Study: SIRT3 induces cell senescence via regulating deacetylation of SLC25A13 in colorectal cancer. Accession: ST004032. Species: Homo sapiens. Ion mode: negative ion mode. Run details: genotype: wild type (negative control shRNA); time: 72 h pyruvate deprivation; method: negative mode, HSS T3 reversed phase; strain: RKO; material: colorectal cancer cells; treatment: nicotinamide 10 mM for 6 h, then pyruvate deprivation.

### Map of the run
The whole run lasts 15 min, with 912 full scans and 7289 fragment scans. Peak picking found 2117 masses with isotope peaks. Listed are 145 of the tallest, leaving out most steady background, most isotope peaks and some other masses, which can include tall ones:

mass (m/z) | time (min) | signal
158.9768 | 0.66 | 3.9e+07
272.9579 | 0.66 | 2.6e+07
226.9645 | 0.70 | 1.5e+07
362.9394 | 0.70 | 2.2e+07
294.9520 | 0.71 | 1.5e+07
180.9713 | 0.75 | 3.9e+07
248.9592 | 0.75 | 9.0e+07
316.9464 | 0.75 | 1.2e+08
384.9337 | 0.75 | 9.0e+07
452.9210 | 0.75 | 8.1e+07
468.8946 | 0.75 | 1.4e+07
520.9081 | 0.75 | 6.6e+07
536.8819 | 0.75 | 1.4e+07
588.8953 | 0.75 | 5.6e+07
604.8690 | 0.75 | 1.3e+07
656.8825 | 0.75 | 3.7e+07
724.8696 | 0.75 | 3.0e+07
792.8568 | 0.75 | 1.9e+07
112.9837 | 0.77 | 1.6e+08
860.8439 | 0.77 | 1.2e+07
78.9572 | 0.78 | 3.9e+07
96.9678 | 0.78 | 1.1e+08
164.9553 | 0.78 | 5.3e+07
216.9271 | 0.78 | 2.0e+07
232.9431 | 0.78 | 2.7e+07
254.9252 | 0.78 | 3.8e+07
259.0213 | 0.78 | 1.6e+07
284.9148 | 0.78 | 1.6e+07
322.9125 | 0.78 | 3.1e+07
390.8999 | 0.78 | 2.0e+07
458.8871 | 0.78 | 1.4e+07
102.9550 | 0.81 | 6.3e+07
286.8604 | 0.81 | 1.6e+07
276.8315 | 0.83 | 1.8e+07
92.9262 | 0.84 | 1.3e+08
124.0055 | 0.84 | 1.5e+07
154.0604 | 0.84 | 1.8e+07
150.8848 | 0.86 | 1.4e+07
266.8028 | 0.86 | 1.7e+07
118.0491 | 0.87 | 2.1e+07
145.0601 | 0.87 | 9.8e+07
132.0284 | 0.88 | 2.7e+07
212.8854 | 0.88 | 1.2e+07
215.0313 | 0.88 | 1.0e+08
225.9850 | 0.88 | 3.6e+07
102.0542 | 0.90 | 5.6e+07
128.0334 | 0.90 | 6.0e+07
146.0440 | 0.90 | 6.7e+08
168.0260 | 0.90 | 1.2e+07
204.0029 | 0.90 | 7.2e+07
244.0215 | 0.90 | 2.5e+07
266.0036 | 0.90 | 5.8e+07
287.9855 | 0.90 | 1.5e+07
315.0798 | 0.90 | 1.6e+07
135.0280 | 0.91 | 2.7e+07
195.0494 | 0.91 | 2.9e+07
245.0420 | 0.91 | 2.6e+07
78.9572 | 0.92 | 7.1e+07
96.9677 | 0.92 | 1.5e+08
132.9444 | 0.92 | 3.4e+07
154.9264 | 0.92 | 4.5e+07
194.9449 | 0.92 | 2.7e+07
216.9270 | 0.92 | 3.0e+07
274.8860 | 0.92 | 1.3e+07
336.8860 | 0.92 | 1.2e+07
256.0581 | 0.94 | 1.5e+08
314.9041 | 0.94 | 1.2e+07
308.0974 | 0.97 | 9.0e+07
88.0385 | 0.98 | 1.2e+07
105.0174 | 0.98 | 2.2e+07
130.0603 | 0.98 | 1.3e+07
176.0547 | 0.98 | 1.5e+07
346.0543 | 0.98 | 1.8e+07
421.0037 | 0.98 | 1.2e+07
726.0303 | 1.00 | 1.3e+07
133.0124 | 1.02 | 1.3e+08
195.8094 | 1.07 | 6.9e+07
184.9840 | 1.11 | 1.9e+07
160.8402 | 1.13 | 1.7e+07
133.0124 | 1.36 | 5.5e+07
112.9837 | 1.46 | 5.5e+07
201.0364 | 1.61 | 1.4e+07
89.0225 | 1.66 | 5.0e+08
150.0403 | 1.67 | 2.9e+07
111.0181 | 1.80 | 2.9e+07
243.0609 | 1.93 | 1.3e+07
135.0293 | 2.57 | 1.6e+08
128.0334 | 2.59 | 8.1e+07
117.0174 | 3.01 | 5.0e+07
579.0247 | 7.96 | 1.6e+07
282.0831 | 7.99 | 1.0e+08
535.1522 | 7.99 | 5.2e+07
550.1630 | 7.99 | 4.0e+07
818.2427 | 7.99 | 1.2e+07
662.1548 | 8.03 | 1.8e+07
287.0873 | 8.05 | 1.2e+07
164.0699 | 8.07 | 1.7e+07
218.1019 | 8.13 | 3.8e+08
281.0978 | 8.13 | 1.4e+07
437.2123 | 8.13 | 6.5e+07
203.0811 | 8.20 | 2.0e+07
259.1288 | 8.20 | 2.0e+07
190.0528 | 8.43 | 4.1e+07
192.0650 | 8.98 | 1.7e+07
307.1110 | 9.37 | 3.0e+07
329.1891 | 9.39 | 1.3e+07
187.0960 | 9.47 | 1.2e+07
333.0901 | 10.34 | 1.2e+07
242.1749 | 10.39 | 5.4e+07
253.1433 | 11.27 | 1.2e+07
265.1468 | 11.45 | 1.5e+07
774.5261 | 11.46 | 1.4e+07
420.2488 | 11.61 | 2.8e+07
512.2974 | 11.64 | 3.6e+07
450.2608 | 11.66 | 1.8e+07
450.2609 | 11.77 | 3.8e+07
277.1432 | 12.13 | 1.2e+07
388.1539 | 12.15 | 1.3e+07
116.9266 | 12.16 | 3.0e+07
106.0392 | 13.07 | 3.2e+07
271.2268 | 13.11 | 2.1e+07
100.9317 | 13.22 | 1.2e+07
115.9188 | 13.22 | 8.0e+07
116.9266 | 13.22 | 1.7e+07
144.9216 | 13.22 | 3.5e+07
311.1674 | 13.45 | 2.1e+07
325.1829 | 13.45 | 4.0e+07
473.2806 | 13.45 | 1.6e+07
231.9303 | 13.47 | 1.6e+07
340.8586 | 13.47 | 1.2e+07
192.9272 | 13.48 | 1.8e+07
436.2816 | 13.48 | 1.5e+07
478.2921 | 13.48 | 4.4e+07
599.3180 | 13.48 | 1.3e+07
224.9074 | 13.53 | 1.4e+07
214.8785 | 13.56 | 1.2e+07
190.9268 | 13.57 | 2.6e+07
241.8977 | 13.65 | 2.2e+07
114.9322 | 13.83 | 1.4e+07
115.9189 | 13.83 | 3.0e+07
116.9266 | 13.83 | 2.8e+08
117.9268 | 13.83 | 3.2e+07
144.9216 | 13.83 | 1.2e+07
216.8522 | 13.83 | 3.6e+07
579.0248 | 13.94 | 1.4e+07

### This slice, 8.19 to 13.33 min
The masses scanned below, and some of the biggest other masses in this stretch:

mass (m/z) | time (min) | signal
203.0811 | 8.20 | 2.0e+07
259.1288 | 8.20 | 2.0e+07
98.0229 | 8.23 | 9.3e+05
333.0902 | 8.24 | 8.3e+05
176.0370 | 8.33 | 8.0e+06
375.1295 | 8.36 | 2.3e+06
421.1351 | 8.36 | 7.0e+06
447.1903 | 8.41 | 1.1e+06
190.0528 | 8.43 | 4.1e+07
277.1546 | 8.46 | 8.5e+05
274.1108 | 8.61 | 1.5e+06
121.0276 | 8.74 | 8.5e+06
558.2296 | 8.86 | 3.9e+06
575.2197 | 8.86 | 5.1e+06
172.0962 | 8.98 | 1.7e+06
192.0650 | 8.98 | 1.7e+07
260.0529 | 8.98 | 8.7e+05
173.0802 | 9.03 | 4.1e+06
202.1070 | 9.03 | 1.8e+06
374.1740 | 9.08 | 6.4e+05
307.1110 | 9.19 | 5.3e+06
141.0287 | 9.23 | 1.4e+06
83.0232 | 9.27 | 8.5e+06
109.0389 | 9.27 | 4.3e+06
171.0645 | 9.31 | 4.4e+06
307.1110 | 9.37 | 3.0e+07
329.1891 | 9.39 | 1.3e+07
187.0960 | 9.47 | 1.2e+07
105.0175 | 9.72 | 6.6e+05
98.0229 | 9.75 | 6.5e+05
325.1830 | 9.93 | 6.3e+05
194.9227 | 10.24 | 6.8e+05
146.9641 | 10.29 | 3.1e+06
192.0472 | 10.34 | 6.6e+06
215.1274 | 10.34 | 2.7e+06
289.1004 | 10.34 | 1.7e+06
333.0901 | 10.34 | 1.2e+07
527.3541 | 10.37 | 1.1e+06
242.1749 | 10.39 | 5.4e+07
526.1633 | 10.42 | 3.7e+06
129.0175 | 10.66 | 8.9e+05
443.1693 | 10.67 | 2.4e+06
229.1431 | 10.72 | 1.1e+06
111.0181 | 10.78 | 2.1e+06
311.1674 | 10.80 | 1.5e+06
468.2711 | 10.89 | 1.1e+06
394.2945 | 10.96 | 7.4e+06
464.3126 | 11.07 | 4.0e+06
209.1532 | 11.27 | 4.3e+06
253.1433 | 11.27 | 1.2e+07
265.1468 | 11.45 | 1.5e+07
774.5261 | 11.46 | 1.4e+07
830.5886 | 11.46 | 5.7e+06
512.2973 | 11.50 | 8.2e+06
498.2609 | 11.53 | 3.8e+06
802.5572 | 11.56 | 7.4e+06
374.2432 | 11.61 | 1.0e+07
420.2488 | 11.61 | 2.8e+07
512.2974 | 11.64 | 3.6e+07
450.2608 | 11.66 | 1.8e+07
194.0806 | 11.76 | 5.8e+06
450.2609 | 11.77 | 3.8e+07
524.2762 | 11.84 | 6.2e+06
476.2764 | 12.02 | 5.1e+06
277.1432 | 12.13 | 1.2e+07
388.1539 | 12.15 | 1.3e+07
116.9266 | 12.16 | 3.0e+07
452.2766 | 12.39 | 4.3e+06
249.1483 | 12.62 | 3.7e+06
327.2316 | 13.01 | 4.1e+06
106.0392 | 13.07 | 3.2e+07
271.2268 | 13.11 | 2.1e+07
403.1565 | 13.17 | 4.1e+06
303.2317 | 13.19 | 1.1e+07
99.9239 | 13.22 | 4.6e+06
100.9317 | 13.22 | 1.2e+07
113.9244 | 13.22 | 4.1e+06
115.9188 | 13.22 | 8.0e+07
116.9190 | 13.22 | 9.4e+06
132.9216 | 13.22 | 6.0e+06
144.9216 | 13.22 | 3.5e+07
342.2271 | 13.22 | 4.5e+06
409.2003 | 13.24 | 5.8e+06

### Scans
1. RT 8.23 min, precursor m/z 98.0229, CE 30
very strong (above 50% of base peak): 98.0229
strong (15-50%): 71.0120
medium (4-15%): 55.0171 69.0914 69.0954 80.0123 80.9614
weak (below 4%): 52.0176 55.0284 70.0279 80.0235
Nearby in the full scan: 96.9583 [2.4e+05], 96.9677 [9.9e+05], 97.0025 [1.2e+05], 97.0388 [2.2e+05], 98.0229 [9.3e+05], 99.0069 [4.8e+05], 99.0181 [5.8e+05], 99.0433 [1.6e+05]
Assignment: Mass differences fit H2O to 80.0123, HCN to 71.0120, CO to 70.0279, HNCO to 55.0171.

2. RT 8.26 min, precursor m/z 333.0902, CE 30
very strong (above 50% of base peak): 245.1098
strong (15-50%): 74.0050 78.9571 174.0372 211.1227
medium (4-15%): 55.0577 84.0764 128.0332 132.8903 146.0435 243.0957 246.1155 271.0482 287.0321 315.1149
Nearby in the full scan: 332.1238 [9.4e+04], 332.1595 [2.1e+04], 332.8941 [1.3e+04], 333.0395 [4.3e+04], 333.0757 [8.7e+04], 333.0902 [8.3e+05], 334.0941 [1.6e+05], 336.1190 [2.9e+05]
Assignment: Ion formula probably C16H17N2O4S-.
Ranked candidates for C16H18N2O4S [M-H]-: 39% benzylpenillic acid, CC1(C)SC2C(C(=O)O)N=C(Cc3ccccc3)N2C1C(=O)O; 10% Penicillin G, CC1(C)SC2C(NC(=O)Cc3ccccc3)C(=O)N2C1C(=O)O; 51% other
Peaks: 174.0372 C10H8NS-; 211.1227 C14H15N2-; 245.1098 C14H17N2S-

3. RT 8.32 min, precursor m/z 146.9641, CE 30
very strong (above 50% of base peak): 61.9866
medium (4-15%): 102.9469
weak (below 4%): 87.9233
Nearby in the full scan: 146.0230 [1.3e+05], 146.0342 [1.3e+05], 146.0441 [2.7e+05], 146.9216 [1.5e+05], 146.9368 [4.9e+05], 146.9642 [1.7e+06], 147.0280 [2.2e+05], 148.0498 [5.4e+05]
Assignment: Reads as inorganic or metal-containing ion. This scan alone may not settle the call.

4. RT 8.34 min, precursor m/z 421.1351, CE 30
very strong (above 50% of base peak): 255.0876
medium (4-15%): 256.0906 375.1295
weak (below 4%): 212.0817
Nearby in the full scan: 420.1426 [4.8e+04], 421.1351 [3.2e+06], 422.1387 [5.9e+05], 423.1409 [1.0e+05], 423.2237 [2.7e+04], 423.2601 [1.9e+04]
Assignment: Composition C18H21N4O8-; not identified further. Likely class: Pteridines and derivatives.
Peaks: 255.0876 C13H11N4O2-; 375.1295 C17H19N4O6-

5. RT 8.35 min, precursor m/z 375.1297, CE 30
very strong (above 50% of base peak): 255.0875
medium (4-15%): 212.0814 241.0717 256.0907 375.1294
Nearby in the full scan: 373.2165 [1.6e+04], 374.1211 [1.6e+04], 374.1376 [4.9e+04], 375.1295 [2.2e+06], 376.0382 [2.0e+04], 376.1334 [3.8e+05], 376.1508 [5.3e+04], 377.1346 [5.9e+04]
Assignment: Likely Riboflavin, Cc1cc2nc3c(=O)[nH]c(=O)nc-3n(CC(O)C(O)C(O)CO)c2cc1C (C17H20N4O6, [M-H]-).
Ranked candidates for C17H20N4O6 [M-H]-: 79% Riboflavin, Cc1cc2nc3c(=O)[nH]c(=O)nc-3n(CC(O)C(O)C(O)CO)c2cc1C; 7% Cc1cc(CC(O)C(O)C(O)CO)c2nc3[nH]c(=O)[nH]c(=O)c3nc2c1C; 4% Cc1cc2nc(-c3nnco3)c(=O)n(CC(O)C(O)C(O)CO)c2cc1C; 10% other
Peaks: 212.0814 C12H10N3O-; 241.0717 C12H9N4O2-; 255.0875 C13H11N4O2-; 375.1294 C17H19N4O6- precursor

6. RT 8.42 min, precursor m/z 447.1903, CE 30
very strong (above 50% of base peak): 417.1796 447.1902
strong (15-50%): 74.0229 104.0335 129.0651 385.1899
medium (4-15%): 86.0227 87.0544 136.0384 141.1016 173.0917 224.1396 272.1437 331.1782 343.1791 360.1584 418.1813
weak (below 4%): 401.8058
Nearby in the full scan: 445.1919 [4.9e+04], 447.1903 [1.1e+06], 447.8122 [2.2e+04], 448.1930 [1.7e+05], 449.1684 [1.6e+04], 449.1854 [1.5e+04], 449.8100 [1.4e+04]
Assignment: Mass differences fit CH2O to 417.1796.

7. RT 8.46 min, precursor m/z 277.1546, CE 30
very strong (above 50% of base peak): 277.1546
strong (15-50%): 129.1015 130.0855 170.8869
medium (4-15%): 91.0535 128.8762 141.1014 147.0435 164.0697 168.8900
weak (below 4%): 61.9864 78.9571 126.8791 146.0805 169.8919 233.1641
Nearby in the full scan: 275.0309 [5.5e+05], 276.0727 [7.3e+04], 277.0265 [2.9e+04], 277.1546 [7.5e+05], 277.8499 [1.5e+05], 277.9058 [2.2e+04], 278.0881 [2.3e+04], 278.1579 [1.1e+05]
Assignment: Likely formula C15H22N2O3 ([M-H]-, ion C15H21N2O3-). Likely class: Carboxylic acids and derivatives.
Ranked candidates for C15H22N2O3 [M-H]-: 9% H-Ile-Phe, CCC(C)C(N)C(=O)NC(Cc1ccccc1)C(=O)O; 6% H-Leu-Phe-OH, CC(C)CC(N)C(=O)NC(Cc1ccccc1)C(=O)O; 85% other
Peaks: 129.1015 C6H13N2O-; 130.0855 C6H12NO2-; 141.1014 C7H13N2O-; 146.0805 C6H12NO3-; 147.0435 C9H7O2-; 164.0697 C9H10NO2-; 233.1641 C14H21N2O-; 277.1546 C15H21N2O3- precursor

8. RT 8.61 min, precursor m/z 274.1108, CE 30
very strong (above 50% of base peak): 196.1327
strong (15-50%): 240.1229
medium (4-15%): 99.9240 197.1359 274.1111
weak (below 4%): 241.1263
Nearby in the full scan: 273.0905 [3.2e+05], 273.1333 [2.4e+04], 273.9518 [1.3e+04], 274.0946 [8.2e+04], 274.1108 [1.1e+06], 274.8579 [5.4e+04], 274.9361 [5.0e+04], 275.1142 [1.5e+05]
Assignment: Likely formula C12H21NO4S ([M-H]-, ion C12H20NO4S-). Likely class: Carboxylic acids and derivatives.
Peaks: 196.1327 C11H18NO2-; 240.1229 C12H18NO4-; 274.1111 C12H20NO4S- precursor

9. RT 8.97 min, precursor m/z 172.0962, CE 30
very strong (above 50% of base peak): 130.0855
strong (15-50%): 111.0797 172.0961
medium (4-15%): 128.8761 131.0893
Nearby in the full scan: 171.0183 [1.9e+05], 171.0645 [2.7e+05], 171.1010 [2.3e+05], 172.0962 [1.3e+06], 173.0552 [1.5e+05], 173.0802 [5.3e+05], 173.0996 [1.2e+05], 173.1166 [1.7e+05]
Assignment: Likely formula C8H15NO3 ([M-H]-, ion C8H14NO3-). Likely class: Carboxylic acids and derivatives.
Ranked candidates for C8H15NO3 [M-H]-: 22% N-acetyl-l-leucine, CC(=O)NC(CC(C)C)C(=O)O; 8% N-acetyl-d-norleucine, CCCCC(NC(C)=O)C(=O)O; 5% N-Acetyl-allo-isoleucine, CCC(C)C(NC(C)=O)C(=O)O; 65% other
Peaks: 130.0855 C6H12NO2-; 172.0961 C8H14NO3- precursor

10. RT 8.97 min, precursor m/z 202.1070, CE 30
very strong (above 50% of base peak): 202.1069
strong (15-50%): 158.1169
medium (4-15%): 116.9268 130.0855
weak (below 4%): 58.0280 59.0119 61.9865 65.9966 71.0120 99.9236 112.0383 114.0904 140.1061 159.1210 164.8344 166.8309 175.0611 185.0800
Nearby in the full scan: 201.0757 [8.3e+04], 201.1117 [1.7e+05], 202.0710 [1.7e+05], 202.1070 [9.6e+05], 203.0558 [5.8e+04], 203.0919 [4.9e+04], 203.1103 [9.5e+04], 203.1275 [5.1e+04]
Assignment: Likely formula C9H17NO4 ([M-H]-, ion C9H16NO4-).
Peaks: 130.0855 C6H12NO2-; 158.1169 C8H16NO2-; 185.0800 C9H13O4-; 202.1069 C9H16NO4- precursor

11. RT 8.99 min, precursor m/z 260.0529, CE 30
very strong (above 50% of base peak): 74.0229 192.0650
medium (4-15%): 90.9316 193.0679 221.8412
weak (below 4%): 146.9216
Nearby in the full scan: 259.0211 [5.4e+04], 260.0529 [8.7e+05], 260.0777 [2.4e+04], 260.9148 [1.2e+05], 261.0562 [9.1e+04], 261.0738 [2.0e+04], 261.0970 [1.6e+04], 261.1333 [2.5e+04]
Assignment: Composition C11H11NNaO5-; not identified further. Another ion of the same compound would help confirm this.

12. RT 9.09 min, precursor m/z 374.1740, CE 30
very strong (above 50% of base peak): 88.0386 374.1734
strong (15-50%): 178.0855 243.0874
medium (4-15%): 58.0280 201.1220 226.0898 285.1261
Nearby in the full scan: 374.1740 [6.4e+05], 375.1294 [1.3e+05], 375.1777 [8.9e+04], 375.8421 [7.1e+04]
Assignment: Likely formula C16H29N3O5S ([M-H]-, ion C16H28N3O5S-).

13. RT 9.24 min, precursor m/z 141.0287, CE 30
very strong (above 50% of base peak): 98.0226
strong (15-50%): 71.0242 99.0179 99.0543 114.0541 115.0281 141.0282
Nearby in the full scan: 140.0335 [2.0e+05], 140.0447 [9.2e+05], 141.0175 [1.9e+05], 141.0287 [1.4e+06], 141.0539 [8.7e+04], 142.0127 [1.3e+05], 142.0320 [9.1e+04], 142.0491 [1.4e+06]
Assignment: Mass differences fit C2H2O to 99.0179, HNCO to 98.0226.

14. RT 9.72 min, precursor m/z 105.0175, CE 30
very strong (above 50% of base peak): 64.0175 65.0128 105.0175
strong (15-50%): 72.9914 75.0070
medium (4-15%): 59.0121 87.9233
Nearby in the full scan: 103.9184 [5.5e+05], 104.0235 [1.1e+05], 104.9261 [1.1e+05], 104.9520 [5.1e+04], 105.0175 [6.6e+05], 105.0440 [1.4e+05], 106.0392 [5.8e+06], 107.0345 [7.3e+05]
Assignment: Mass differences fit CH2O to 75.0070, CH4O to 72.9914.

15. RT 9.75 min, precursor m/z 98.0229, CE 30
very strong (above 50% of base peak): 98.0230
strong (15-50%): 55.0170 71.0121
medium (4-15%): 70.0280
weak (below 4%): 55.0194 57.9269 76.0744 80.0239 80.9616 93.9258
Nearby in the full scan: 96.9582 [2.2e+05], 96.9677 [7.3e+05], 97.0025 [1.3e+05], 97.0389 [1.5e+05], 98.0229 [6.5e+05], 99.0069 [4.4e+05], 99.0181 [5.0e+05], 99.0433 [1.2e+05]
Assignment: Mass differences fit HCN to 71.0121, CO to 70.0280, HNCO to 55.0170.

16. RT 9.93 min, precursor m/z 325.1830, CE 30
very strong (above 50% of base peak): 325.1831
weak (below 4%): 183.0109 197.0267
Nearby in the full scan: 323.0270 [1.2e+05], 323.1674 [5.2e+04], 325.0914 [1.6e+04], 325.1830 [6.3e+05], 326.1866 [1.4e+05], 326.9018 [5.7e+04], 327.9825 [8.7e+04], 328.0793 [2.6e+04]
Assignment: Tentatively 4-dodecan-3-ylbenzenesulfonic acid, CCCCCCCCCC(CC)c1ccc(S(=O)(=O)O)cc1 or a related isomer (C18H30O3S, [M-H]-). Likely class: Benzene and substituted derivatives.
Ranked candidates for C18H30O3S [M-H]-: 9% 4-dodecan-3-ylbenzenesulfonic acid, CCCCCCCCCC(CC)c1ccc(S(=O)(=O)O)cc1; 7% 4-dodecan-4-ylbenzenesulfonic acid, CCCCCCCCC(CCC)c1ccc(S(=O)(=O)O)cc1; 6% 4-dodecan-5-ylbenzenesulfonic acid, CCCCCCCC(CCCC)c1ccc(S(=O)(=O)O)cc1; 4% 4-dodecan-6-ylbenzenesulfonic acid, CCCCCCC(CCCCC)c1ccc(S(=O)(=O)O)cc1; 74% other
Peaks: 183.0109 C8H7O3S-; 197.0267 C9H9O3S-; 325.1831 C18H29O3S- precursor

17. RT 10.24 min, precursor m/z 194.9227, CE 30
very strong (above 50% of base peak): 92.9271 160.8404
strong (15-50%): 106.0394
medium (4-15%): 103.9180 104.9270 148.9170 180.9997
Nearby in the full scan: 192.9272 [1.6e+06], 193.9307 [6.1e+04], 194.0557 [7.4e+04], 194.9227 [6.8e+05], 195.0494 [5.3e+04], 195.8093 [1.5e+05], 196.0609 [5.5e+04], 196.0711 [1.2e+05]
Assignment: Reads as inorganic or metal-containing ion.

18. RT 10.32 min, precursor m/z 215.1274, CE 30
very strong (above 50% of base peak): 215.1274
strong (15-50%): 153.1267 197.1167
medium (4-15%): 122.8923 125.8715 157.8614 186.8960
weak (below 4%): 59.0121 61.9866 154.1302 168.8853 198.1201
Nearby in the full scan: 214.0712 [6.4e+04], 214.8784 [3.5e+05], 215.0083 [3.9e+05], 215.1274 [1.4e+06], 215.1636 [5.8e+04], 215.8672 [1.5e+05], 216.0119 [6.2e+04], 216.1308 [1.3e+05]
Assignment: Ion formula probably C11H19O4-. This spectrum alone may not be enough to confirm it.
Ranked candidates for C11H20O4 [M-H]-: 26% Undecanedioic acid, O=C(O)CCCCCCCCCC(=O)O; 74% other
Peaks: 153.1267 C10H17O-; 197.1167 C11H17O3-; 215.1274 C11H19O4- precursor

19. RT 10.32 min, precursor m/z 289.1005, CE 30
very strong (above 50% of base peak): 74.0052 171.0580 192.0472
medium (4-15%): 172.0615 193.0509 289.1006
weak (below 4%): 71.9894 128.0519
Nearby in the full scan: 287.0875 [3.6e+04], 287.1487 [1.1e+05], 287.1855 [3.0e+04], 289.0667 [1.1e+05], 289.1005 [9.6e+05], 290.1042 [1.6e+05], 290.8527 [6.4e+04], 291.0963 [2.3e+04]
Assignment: Likely formula C15H18N2O2S ([M-H]-, ion C15H17N2O2S-).
Ranked candidates for C15H18N2O2S [M-H]-: 20% CC1(C)CN2C(=O)C(NC(=O)Cc3ccccc3)C2S1 (in silico); 80% other
Peaks: 171.0580 C7H11N2OS-; 192.0472 C10H10NOS-; 289.1006 C15H17N2O2S- precursor

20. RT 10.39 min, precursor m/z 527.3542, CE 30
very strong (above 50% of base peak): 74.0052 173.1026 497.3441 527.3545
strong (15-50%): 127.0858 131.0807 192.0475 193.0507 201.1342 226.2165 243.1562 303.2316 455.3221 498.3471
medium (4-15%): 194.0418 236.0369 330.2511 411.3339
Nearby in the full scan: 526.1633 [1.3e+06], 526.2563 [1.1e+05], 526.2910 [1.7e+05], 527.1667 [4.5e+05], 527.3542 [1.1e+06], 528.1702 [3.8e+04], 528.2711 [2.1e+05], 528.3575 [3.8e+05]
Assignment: Likely formula C25H48N6O6 ([M-H]-, ion C25H47N6O6-).

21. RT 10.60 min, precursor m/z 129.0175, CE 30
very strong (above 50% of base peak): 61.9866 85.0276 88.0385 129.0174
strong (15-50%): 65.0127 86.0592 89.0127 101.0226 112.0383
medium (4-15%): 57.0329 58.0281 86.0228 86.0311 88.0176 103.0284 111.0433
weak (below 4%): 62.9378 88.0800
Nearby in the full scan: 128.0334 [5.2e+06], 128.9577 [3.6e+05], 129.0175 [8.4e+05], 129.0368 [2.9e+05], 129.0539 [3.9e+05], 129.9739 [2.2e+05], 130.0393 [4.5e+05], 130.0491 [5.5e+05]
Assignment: Mass differences fit CO to 101.0226, CO2 to 85.0276. The spectrum may be mixed.

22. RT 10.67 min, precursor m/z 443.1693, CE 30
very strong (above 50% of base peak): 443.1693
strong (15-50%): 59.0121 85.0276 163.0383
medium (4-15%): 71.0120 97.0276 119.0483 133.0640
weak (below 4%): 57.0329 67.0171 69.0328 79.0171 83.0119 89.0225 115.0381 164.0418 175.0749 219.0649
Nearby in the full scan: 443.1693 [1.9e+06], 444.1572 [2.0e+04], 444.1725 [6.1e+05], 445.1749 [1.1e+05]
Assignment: Composition C24H27O8-; not identified further. Another ion of the same compound would help confirm this.

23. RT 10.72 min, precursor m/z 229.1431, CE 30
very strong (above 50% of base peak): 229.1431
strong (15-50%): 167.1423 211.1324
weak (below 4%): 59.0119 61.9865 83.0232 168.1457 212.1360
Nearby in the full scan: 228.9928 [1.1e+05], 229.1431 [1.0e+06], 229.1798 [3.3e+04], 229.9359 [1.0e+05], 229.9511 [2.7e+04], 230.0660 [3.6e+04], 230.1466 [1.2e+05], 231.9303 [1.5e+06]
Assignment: Ion formula probably C12H21O4-. This spectrum alone may not be enough to confirm it.
Peaks: 167.1423 C11H19O-; 211.1324 C12H19O3-; 229.1431 C12H21O4- precursor

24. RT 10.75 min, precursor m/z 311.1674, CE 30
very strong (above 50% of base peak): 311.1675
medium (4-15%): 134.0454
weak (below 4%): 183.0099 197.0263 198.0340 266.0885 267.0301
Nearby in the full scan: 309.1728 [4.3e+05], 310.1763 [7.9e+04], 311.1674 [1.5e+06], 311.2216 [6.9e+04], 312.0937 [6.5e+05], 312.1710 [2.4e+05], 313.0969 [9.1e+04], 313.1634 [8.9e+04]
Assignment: Composition C17H27O3S-; not identified further.

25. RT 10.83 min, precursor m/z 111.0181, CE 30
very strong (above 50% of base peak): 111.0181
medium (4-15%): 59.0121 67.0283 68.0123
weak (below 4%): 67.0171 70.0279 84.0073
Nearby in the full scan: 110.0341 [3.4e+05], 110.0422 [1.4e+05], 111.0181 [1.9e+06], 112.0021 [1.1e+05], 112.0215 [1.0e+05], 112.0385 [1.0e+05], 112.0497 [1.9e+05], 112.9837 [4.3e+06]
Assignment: Mass differences fit HCN to 84.0073, HNCO to 68.0123, CO2 to 67.0283.

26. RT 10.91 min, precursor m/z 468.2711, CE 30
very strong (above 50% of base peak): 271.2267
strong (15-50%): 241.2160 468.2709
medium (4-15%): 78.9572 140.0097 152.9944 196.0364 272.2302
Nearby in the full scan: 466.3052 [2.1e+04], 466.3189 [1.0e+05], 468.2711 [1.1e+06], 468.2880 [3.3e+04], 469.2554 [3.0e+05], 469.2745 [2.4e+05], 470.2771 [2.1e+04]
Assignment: Tentatively CCCCCCCCCCCCCCCC(=O)OCC(COP(=O)(O)OCCN)OO or a related isomer (C21H44NO8P, [M-H]-). Likely class: Glycerophospholipids.
Peaks: 152.9944 C3H6O5P-; 196.0364 C5H11NO5P-; 241.2160 C15H29O2-; 271.2267 C16H31O3-; 468.2709 C21H43NO8P- precursor

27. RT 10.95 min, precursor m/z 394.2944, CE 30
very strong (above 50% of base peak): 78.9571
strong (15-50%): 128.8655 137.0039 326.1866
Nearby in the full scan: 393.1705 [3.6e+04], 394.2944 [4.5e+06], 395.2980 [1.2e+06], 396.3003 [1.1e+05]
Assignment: Ion formula probably C23H40NO4-. Much of the strong signal is not assigned to this ion.

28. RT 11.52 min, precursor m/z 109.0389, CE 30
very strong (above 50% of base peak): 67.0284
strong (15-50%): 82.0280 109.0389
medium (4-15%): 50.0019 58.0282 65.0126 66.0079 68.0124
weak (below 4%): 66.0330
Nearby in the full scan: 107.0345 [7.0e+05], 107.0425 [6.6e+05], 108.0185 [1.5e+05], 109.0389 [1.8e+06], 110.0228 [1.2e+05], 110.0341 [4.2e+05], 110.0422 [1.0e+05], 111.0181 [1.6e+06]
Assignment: Mass differences fit HCN to 82.0280, C2H2O to 67.0284.

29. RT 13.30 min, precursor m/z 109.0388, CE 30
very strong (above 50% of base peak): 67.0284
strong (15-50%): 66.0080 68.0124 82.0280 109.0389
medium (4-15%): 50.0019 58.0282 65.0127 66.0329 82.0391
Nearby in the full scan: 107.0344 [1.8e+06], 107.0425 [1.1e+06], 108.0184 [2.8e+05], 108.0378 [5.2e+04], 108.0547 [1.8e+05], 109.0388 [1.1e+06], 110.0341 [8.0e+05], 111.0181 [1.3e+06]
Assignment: Mass differences fit HCN to 82.0280, C2H2O to 67.0284.

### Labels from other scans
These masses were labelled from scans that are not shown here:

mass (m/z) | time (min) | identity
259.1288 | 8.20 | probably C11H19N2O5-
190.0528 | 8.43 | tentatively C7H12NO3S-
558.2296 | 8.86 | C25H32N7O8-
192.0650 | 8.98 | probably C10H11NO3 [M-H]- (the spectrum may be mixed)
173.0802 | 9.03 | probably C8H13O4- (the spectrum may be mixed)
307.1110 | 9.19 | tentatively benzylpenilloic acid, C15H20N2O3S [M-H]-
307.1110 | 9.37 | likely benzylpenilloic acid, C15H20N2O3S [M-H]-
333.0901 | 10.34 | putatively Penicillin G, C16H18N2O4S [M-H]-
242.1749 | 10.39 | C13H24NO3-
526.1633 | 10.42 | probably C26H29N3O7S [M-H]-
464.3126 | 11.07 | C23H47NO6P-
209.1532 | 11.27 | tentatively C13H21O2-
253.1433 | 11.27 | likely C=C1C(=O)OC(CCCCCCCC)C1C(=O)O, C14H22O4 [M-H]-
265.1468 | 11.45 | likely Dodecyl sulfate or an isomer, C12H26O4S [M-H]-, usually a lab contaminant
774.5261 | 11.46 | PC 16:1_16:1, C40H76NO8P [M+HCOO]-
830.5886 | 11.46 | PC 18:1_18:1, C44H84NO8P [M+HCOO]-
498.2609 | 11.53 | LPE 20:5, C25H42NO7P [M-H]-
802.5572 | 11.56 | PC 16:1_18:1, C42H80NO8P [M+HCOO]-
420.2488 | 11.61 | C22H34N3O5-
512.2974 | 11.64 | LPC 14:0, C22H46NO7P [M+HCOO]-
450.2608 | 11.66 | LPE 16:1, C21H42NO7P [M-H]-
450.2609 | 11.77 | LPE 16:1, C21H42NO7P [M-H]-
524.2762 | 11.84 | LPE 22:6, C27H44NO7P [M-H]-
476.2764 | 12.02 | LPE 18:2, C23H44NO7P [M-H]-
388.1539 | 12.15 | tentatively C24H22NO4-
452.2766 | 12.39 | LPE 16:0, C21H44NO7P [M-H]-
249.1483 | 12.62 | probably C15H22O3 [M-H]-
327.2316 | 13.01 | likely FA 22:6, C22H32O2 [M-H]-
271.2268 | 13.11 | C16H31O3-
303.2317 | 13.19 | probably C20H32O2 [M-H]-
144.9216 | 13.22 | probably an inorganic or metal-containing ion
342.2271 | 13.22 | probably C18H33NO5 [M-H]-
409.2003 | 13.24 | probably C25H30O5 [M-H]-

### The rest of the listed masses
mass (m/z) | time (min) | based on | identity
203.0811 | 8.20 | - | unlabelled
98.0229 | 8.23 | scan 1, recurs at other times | unlabelled (perhaps background, or a peak's tail)
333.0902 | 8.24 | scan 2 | tentatively C16H17N2O4S-
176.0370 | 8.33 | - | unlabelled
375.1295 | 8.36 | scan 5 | likely Riboflavin, C17H20N4O6 [M-H]-
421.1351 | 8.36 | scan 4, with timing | probably [M+HCOO]- of the molecule that gives 375.1295 (likely Riboflavin)
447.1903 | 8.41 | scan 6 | unlabelled
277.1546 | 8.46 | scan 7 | probably C15H22N2O3 [M-H]-
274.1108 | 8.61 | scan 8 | probably C12H21NO4S [M-H]-
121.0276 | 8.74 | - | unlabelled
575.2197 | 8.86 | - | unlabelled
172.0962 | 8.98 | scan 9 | probably C8H15NO3 [M-H]-
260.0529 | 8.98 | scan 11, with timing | probably [M-H+HCOONa]- of the molecule that gives 192.0650 (C10H11NO3)
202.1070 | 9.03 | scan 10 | probably C9H17NO4 [M-H]-
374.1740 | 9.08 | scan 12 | probably C16H29N3O5S [M-H]-
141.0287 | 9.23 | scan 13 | unlabelled
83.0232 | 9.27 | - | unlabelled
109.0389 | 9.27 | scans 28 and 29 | unlabelled
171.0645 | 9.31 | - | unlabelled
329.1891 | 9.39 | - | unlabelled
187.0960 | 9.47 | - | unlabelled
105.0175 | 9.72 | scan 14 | unlabelled
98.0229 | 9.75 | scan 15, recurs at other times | unlabelled (perhaps background, or a peak's tail)
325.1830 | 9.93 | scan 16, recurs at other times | tentatively 4-dodecan-3-ylbenzenesulfonic acid or an isomer, C18H30O3S [M-H]-, usually a lab contaminant (perhaps background, or a peak's tail)
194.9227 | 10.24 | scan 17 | probably an inorganic or metal-containing ion
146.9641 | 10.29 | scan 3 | probably an inorganic or metal-containing ion
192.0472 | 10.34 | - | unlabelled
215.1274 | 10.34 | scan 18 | tentatively C11H19O4-
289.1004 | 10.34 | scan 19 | probably C15H18N2O2S [M-H]-
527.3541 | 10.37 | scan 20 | probably C25H48N6O6 [M-H]-
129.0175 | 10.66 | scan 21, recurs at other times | unlabelled (perhaps background, or a peak's tail)
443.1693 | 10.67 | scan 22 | probably C24H27O8-
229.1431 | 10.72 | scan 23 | tentatively C12H21O4-
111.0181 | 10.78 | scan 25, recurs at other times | unlabelled (perhaps background, or a peak's tail)
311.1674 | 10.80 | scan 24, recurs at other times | probably C17H27O3S- (perhaps background, or a peak's tail)
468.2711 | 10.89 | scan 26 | tentatively CCCCCCCCCCCCCCCC(=O)OCC(COP(=O)(O)OCCN)OO or an isomer, C21H44NO8P [M-H]-
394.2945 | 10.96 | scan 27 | tentatively C23H40NO4- (the spectrum may be mixed)
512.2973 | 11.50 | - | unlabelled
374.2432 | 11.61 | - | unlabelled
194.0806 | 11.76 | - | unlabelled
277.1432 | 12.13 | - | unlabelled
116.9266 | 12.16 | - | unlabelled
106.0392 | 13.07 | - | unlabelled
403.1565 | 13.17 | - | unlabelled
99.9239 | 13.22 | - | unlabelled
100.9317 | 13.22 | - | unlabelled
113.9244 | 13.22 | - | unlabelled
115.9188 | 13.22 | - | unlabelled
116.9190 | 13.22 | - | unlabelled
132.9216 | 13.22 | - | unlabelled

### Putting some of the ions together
- At 8.36 min, 2 masses probably come from one molecule, likely Riboflavin (C17H20N4O6): 375.1295 [M-H]- and 421.1351 [M+HCOO]-.
- At 8.98 min, 2 masses probably come from one molecule, C10H11NO3: 192.0650 [M-H]- and 260.0529 [M-H+HCOONa]-.